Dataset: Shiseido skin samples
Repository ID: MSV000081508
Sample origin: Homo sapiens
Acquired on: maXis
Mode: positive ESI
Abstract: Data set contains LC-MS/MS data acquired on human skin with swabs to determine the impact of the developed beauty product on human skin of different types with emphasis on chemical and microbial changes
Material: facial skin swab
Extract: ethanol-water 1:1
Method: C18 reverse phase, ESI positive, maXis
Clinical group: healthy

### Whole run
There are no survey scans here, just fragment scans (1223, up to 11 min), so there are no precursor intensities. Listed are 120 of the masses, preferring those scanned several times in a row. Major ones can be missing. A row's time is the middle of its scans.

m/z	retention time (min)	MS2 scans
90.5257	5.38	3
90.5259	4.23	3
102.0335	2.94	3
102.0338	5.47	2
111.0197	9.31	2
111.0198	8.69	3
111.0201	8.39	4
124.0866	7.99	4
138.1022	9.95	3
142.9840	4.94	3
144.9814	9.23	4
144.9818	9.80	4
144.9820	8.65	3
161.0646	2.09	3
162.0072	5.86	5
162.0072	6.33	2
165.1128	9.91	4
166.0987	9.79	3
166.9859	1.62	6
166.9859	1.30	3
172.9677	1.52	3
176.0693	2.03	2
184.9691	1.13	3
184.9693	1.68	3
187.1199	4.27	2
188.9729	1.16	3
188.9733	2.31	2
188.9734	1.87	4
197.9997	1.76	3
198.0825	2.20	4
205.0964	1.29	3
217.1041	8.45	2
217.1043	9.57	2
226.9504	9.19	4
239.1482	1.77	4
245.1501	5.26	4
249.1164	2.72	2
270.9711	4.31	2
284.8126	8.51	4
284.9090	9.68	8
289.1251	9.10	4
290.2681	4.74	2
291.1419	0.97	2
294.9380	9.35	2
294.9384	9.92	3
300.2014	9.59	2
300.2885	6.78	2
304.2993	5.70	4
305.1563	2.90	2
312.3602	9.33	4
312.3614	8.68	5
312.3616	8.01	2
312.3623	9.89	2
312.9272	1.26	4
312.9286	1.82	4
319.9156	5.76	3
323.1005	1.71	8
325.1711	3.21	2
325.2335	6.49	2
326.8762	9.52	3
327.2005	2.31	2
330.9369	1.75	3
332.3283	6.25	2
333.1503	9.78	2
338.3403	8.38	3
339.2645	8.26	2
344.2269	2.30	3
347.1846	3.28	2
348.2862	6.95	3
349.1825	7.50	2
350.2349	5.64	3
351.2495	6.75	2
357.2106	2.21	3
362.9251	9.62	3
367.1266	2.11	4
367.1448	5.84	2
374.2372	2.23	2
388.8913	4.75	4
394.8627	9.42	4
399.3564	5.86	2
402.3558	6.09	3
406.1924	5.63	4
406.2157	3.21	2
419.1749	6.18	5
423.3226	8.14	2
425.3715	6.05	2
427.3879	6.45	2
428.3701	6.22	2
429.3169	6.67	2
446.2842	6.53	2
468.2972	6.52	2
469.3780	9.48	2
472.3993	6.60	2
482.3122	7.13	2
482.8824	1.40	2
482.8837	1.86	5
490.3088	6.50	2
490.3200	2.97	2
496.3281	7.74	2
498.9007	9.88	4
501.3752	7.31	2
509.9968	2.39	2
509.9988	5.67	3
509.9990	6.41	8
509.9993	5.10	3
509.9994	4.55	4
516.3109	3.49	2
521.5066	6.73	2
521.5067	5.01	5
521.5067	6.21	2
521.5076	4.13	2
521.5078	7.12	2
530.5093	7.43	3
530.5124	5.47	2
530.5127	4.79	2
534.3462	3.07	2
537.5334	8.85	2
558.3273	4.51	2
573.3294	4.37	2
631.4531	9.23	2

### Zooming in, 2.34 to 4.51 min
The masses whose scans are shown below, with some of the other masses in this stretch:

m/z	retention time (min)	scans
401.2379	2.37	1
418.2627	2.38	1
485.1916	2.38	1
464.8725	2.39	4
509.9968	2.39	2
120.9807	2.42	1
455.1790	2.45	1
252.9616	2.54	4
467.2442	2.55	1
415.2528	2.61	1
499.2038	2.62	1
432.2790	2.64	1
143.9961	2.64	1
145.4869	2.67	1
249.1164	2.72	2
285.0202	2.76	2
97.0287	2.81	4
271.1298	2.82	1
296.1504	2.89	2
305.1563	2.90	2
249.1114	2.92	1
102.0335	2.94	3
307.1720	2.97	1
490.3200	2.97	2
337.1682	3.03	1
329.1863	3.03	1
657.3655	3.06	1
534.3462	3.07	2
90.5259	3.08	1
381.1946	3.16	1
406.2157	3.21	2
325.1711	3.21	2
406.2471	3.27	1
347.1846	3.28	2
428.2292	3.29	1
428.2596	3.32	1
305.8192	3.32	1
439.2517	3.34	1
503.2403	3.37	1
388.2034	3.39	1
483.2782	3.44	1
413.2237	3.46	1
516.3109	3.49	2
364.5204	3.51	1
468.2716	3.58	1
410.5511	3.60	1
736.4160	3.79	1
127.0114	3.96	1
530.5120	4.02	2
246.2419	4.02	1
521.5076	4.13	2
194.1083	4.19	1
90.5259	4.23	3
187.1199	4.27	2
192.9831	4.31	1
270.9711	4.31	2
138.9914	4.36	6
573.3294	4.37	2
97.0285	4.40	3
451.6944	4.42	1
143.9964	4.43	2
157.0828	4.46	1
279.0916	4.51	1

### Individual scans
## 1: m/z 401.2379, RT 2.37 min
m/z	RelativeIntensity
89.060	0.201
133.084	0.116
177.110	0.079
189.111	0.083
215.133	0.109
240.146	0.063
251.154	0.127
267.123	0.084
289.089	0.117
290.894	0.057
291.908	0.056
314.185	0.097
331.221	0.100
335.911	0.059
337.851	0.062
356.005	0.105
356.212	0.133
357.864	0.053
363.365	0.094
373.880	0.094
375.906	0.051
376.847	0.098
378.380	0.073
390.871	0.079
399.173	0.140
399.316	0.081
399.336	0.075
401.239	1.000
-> Best ion formula, uncertain: C17H37O10+. A better scan would help confirm this.

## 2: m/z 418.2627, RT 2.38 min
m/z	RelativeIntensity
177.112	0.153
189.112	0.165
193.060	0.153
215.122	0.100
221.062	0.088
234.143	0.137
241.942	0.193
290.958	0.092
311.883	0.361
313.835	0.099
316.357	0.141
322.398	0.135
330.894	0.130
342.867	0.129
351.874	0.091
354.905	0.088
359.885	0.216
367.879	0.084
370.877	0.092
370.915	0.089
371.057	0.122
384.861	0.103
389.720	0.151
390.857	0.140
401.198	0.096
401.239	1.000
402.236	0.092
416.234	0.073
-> Best ion formula, uncertain: C17H40NO10+. A better scan would help confirm this. Some main peaks are unassigned, so the spectrum may be mixed.

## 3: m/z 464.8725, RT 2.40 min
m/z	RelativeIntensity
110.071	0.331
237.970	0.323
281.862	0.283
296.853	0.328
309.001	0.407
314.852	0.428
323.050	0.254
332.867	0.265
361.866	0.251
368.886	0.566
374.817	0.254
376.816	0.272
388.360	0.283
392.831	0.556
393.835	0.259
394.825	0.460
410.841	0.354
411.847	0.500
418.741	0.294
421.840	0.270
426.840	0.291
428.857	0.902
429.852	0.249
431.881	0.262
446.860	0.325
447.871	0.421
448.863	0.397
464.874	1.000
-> Precursor loses H2O to 446.860, 3 H2O to 410.841. Formula: undetermined. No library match.

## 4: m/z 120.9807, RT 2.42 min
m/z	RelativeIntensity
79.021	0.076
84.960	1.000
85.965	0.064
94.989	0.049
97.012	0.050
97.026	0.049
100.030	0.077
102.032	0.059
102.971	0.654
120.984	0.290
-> Reads as inorganic or metal-containing ion. A better scan would help confirm this.

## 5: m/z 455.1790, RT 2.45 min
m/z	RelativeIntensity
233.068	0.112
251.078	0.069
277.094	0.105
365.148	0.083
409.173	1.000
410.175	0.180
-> Reads as metal adduct ion.

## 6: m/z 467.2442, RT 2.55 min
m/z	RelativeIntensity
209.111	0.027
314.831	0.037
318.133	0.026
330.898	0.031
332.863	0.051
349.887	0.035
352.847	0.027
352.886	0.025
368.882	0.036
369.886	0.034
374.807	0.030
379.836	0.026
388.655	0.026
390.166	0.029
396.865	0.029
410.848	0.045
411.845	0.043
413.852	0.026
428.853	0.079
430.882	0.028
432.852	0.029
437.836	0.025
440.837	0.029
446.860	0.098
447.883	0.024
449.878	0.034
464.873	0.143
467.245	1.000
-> Best ion formula, uncertain: C19H40NaO11+. This ion alone may not settle the call.

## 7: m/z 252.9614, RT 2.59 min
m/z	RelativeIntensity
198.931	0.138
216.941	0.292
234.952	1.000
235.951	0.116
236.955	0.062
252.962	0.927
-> Reads as inorganic or metal-containing ion.

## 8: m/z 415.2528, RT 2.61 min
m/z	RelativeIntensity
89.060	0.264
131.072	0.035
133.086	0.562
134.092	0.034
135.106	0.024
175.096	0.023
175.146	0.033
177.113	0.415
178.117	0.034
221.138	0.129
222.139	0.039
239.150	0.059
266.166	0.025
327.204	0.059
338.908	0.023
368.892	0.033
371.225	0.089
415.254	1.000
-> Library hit: Nonaethylene glycol; C18H38O10; [M+H]+; OCCOCCOCCOCCOCCOCCOCCOCCOCCO. Class: Organic oxygen compounds / Organooxygen compounds.
Peak assignments:
- 89.060 = C4H9O2+ (piece *CCOCCO)
- 131.072 = C6H11O3+
- 133.086 = C6H13O3+ (piece *CCOCCOCCO)
- 175.096 = C8H15O4+
- 177.113 = C8H17O4+ (piece *CCOCCOCCOCCO)
- 221.138 = C10H21O5+ (piece *CCOCCOCCOCCOCCO)
- 239.150 = C10H23O6+ (piece *OCCOCCOCCOCCOCCO)
- 327.204 = C14H31O8+ (piece *OCCOCCOCCOCCOCCOCCOCCO)
- 371.225 = C16H35O9+ loss of C2H4O
- 415.254 = precursor

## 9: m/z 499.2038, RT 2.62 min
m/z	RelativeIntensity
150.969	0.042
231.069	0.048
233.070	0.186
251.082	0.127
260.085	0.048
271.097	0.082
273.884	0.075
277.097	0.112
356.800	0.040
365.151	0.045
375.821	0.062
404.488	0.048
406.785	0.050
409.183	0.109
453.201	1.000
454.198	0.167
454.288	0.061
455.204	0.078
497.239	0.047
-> Precursor loses CH2O2 to 453.201. Formula candidates: C26H31N2O8+, score 0.12. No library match.

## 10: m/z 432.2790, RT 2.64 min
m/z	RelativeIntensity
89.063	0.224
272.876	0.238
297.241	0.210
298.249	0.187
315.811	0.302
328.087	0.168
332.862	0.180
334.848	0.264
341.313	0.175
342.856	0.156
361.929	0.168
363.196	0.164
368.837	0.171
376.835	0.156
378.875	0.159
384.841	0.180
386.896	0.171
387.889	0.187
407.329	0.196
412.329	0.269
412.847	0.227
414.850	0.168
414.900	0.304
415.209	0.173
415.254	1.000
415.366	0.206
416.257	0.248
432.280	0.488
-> Elutes with scan 8, and the two masses fit one molecule, C18H38O10, as [M+H]+ there and [M+NH4]+ here. That would make the ion C18H42NO10+.

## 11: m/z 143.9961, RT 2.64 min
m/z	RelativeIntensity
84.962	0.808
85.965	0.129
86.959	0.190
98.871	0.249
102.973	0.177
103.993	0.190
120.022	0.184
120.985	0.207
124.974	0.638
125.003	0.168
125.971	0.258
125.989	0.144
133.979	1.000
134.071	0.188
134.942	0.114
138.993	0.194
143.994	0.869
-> Reads as inorganic or metal-containing ion. A better scan would help confirm this.

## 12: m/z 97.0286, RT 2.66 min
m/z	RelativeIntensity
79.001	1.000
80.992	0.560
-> Best ion formula, uncertain: C5H5O2+. Possibly formed in the source.

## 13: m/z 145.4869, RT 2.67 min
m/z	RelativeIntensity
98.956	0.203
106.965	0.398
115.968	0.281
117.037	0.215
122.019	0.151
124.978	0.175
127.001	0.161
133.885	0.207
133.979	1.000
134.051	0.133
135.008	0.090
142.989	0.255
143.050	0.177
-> Reads as inorganic or metal-containing ion.

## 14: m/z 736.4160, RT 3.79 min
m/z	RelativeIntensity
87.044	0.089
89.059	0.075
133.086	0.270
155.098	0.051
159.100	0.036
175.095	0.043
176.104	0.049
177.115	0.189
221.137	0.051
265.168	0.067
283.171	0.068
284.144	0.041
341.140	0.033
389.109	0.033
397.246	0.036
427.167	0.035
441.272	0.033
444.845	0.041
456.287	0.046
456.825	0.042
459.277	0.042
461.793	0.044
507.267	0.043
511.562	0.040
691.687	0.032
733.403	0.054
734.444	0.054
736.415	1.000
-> Formula: undetermined. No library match.

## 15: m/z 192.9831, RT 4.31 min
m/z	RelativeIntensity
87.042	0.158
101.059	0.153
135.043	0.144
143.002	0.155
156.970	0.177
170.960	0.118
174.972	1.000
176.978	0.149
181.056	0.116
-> Precursor loses H2O to 174.972. Formula candidates: C6H7ClO3P+, score 0.12. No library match.

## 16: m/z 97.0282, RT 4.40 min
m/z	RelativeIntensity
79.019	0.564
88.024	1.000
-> Likely formula C5H4O2 ([M+H]+, ion C5H5O2+).

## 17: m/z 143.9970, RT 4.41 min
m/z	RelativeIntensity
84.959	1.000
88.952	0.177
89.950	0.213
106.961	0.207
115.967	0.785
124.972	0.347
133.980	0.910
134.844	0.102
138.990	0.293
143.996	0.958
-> Reads as inorganic or metal-containing ion.

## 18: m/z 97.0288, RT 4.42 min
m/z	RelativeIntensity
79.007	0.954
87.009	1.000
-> Best ion formula, uncertain: C5H5O2+. A better scan would help confirm this.

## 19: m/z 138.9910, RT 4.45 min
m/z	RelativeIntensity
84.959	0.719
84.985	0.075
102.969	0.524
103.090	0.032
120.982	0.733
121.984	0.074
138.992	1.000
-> Reads as calcium adduct ion (CaCH7O5+).

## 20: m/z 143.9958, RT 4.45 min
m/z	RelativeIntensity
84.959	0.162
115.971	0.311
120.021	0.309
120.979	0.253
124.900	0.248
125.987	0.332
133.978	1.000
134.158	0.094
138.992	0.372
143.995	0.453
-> Reads as inorganic or metal-containing ion. A better scan would help confirm this.

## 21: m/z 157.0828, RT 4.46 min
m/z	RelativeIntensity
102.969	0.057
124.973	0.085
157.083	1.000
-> Reads as inorganic or metal-containing ion. A better scan would help confirm this.

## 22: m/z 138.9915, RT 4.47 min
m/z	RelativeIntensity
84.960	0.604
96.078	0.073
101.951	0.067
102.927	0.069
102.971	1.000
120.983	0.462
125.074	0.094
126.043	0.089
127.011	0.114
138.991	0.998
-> Reads as calcium adduct ion (CaCH7O5+).

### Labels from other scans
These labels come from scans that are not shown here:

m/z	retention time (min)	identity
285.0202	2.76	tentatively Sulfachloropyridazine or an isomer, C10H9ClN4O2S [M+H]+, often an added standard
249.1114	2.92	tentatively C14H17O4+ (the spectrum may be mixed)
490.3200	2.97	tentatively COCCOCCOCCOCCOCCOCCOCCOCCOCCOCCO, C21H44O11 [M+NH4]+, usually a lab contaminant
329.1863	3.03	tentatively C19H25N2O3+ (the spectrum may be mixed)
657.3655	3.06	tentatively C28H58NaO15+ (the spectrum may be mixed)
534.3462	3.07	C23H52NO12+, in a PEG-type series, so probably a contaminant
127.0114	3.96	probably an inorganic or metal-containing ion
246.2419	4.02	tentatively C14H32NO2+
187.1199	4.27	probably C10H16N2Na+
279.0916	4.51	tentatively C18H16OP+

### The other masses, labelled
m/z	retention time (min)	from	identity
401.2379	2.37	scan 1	tentatively C17H37O10+
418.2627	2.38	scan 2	tentatively C17H40NO10+ (the spectrum may be mixed)
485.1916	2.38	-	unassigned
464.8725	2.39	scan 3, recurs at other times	unassigned (perhaps background, or a peak's tail)
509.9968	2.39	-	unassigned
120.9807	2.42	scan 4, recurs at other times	probably an inorganic or metal-containing ion (perhaps background, or a peak's tail)
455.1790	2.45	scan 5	probably a metal adduct ion
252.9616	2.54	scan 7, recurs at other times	probably an inorganic or metal-containing ion (perhaps background, or a peak's tail)
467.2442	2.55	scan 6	tentatively C19H40NaO11+
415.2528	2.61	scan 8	putatively Nonaethylene glycol, C18H38O10 [M+H]+, usually a lab contaminant
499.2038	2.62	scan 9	unassigned
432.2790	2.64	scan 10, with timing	probably [M+NH4]+ of the molecule that gives 415.2528 (putatively Nonaethylene glycol), usually a lab contaminant
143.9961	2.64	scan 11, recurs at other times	probably an inorganic or metal-containing ion (perhaps background, or a peak's tail)
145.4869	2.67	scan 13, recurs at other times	probably an inorganic or metal-containing ion (perhaps background, or a peak's tail)
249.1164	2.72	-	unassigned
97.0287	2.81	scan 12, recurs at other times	tentatively C5H5O2+ (perhaps background, or a peak's tail)
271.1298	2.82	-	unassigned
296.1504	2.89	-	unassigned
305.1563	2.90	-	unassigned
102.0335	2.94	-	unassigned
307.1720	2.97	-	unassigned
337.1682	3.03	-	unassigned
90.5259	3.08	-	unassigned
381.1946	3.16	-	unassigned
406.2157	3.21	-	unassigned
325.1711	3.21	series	likely a PEG-type polymer or detergent, one of a series 44.026 Da apart in neutral mass
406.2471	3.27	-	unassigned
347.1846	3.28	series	likely a PEG-type polymer or detergent, one of a series 44.026 Da apart in neutral mass
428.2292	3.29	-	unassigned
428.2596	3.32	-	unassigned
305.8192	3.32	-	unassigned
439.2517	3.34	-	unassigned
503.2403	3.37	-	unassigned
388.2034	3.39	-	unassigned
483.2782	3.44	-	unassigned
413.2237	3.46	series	likely a PEG-type polymer or detergent, one of a series 44.026 Da apart in neutral mass
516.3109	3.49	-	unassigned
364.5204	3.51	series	likely a PEG-type polymer or detergent, one of a series 44.026 Da apart in neutral mass
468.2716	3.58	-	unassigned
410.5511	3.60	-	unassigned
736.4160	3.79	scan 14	unassigned
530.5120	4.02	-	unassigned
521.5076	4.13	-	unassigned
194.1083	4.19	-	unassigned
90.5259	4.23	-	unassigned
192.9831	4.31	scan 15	unassigned
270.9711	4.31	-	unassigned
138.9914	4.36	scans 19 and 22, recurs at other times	probably a calcium adduct ion (perhaps background, or a peak's tail)
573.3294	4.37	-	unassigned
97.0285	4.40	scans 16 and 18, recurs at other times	probably C5H4O2 [M+H]+ (perhaps background, or a peak's tail)
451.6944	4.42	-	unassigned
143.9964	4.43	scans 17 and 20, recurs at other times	probably an inorganic or metal-containing ion (perhaps background, or a peak's tail)
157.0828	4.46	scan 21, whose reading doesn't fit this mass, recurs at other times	unassigned (perhaps background, or a peak's tail)

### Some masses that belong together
- At 2.61 min, 2 masses probably come from one molecule, putatively Nonaethylene glycol (C18H38O10), usually a lab contaminant: 415.2528 [M+H]+ and 432.2790 [M+NH4]+.